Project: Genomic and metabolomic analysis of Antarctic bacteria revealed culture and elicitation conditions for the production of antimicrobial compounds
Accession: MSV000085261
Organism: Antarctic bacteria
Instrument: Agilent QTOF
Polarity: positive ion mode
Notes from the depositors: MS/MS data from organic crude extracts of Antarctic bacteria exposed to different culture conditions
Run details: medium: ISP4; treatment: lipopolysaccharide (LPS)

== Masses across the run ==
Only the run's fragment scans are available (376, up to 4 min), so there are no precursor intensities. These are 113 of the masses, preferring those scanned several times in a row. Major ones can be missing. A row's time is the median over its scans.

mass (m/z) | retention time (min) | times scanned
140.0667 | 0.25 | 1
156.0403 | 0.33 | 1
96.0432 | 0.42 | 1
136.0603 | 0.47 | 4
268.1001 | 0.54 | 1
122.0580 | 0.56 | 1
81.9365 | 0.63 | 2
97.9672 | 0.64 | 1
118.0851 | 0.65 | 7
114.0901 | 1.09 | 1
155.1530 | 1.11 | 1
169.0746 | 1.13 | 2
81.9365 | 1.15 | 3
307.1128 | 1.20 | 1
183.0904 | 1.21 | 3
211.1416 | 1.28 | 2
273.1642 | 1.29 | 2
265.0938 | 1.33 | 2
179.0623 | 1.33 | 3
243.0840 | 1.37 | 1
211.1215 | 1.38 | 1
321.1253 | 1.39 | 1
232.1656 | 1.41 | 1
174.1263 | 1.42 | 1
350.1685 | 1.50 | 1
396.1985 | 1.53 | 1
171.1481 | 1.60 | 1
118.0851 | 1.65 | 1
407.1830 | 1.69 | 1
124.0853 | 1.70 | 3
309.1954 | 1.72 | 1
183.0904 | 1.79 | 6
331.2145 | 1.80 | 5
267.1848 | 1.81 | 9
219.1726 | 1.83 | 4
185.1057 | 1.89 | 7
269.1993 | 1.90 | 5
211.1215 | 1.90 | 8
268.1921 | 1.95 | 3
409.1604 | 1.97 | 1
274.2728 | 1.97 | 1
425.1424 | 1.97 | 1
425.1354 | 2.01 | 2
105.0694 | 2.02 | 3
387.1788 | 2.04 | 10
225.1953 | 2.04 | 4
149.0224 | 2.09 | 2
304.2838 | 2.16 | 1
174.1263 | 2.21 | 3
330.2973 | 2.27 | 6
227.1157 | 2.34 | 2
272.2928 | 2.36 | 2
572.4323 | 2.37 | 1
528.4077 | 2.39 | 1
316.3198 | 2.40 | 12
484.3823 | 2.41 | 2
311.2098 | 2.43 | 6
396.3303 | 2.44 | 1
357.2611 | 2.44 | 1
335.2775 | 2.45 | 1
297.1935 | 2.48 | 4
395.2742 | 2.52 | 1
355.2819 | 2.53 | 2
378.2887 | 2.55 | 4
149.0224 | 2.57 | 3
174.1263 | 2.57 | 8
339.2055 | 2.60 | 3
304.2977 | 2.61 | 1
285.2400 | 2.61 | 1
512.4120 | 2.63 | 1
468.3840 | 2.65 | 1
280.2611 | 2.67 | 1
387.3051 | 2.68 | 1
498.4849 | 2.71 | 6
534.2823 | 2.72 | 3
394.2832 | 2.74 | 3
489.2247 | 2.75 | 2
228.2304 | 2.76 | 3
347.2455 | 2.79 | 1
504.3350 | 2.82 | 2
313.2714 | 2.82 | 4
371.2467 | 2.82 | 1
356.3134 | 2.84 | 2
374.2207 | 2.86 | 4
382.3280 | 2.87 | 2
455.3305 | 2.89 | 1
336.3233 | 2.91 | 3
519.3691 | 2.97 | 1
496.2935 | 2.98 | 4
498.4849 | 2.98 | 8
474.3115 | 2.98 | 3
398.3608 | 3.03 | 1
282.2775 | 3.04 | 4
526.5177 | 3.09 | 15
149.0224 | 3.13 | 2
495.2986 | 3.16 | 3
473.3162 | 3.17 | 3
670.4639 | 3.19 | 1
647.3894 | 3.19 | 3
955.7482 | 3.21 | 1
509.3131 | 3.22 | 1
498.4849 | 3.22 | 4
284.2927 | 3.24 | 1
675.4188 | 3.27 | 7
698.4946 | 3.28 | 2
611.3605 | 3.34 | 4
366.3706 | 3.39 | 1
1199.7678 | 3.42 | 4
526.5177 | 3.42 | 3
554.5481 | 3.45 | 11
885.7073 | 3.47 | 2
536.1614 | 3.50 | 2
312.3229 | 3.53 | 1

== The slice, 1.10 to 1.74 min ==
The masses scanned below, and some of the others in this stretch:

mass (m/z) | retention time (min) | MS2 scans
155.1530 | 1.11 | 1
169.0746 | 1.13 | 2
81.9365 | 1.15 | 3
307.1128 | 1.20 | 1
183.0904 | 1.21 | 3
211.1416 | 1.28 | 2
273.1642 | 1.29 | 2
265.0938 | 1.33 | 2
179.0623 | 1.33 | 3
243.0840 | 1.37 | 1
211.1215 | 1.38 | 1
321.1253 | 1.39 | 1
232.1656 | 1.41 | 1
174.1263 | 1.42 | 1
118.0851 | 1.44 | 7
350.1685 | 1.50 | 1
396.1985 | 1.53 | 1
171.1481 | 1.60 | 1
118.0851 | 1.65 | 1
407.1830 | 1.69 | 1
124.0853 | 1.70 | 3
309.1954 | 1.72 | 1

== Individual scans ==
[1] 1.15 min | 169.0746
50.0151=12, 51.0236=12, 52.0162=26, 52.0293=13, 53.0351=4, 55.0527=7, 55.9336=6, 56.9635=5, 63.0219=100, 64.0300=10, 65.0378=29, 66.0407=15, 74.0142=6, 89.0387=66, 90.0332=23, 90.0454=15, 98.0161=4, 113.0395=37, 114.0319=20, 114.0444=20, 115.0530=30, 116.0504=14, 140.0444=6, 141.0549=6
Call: Peaks explained: 115.0530 C9H7+, 113.0395 C9H5+, 89.0387 C7H5+, 63.0219 C5H3+. Tentatively Norharman, c1ccc2c(c1)[nH]c1cnccc12 (C11H8N2, [M+H]+).
Structure candidates for C11H8N2 [M+H]+, most likely first:
  Norharman, c1ccc2c(c1)[nH]c1cnccc12: 0.51
  C1=Cc2c[nH]c3cccc(c23)C=N1: 0.04
  none of these: 0.45

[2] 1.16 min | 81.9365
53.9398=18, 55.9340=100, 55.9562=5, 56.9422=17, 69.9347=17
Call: Reads as inorganic or metal-containing ion.

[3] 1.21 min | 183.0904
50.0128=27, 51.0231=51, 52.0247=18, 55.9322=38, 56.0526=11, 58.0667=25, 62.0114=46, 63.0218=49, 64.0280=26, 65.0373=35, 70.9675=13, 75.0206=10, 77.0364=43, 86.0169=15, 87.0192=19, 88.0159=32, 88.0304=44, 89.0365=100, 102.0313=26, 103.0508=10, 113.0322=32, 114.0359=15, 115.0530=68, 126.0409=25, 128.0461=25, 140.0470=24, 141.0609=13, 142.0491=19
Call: The ion is C12H11N2+. A better scan would help confirm this. Much of the strong signal is not assigned to this ion.

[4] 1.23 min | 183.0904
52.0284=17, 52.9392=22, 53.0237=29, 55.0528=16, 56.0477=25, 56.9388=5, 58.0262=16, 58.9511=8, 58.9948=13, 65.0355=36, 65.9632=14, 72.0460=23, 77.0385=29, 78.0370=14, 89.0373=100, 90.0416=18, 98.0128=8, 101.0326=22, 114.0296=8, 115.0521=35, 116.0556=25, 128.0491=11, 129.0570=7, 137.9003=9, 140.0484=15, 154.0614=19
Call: The ion is C12H11N2+. A better scan would help confirm this. Much of the strong signal is not assigned to this ion.

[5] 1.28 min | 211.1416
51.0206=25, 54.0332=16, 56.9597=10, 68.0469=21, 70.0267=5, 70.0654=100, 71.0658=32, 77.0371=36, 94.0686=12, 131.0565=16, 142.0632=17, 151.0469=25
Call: Likely formula C11H18N2O2 ([M+H]+, ion C11H19N2O2+). Likely class: Carboxylic acids and derivatives. A better scan would help confirm this.
Structure candidates for C11H18N2O2 [M+H]+, most likely first:
  Cyclo(proline-leucine), CC(C)CC1NC(=O)C2CCCN2C1=O: 0.47
  none of these: 0.53

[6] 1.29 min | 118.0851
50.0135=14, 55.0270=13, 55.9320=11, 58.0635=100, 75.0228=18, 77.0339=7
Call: Precursor loses C2H4O2 to 58.0635. Best ion formula, uncertain: C5H12NO2+.

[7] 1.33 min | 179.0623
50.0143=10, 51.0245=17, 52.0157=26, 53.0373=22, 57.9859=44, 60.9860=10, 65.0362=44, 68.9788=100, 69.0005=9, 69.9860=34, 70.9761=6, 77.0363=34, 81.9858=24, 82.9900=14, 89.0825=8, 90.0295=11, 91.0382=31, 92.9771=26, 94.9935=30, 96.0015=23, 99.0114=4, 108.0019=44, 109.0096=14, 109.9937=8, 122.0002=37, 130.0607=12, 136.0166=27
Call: Likely formula C9H10N2S ([M+H]+, ion C9H11N2S+). A better scan would help confirm this.

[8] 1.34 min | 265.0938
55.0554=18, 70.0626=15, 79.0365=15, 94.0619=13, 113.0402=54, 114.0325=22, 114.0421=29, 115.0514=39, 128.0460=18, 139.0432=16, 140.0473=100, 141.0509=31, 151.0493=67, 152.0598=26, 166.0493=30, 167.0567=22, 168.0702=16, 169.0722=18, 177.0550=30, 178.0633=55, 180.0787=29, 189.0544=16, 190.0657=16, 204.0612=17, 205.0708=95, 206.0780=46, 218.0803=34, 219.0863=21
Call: Best ion formula, uncertain: C16H13N2O2+. A better scan would help confirm this. Much of the strong signal is not assigned to this ion.

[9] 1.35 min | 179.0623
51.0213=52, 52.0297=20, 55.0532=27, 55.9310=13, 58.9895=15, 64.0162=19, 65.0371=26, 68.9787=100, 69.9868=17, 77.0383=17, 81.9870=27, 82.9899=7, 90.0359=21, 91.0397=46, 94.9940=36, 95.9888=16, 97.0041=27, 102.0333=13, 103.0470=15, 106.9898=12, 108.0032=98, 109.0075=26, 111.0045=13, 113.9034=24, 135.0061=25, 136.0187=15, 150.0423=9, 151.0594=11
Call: Assigned ions: 94.9940 C5H3S+, 90.0359 C3H8NS+, 68.9787 C3HS+, 65.0371 C5H5+, 55.0532 C4H7+, 51.0213 C4H3+. Likely formula C9H10N2S ([M+H]+, ion C9H11N2S+).
Structure candidates, most likely first:
  N,N-dimethyl-1,3-benzothiazol-2-amine, CN(C)c1nc2ccccc2s1 as [M+H]+: 0.09
  3-propan-2-yl-1,2,3-benzothiadiazol-3-ium, CC(C)[n+]1nsc2ccccc21 as [M]+: 0.06
  1-Benzothiazol-2-yl-ethylamine, CC(N)c1nc2ccccc2s1 as [M+H]+: 0.03
  none of these: 0.82

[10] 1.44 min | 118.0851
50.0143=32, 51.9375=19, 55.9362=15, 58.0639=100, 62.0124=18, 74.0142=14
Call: Precursor loses C2H4O2 to 58.0639. The ion is C5H12NO2+. A better scan would help confirm this.

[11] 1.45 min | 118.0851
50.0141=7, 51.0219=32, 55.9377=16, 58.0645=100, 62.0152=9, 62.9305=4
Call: Precursor loses C2H4O2 to 58.0645. Fragment formulas: 58.0645 C3H8N+, 51.0219 C4H3+. Best ion formula, uncertain: C5H12NO2+.

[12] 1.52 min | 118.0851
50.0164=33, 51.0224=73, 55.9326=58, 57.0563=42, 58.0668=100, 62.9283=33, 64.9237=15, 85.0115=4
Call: The ion is C5H12NO2+. A better scan would help confirm this. Much of the strong signal is not assigned to this ion.

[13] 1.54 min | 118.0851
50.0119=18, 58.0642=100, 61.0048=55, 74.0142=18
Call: Precursor loses C2H4O2 to 58.0642. Best ion formula, uncertain: C5H12NO2+.

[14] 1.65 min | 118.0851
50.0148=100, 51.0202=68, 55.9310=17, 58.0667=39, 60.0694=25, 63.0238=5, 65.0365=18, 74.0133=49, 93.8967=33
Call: The ion is C5H12NO2+. A better scan would help confirm this. Much of the strong signal is not assigned to this ion.

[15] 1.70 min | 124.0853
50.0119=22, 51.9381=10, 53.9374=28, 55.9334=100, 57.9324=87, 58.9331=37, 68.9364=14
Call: Reads as inorganic or metal-containing ion. A better scan would help confirm this.

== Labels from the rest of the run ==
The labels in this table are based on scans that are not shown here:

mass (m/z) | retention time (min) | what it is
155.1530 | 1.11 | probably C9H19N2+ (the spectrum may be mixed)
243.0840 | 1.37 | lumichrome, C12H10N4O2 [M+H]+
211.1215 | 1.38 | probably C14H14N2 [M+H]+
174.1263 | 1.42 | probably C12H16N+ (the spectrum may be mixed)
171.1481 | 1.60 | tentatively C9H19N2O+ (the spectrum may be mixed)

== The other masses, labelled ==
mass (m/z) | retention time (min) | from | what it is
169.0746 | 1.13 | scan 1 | tentatively Norharman, C11H8N2 [M+H]+
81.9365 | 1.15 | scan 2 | probably an inorganic or metal-containing ion
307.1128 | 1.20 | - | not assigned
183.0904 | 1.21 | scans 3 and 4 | probably C12H11N2+ (the spectrum may be mixed)
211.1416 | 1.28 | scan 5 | probably C11H18N2O2 [M+H]+
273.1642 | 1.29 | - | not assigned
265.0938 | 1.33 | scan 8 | tentatively C16H13N2O2+ (the spectrum may be mixed)
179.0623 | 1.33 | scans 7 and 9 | probably C9H10N2S [M+H]+
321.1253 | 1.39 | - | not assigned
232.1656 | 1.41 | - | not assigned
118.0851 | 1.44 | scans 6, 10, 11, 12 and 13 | tentatively C5H12NO2+
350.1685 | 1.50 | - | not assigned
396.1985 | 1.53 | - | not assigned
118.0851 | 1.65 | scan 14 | probably C5H12NO2+ (the spectrum may be mixed)
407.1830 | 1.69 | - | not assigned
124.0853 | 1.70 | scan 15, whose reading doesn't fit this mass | not assigned
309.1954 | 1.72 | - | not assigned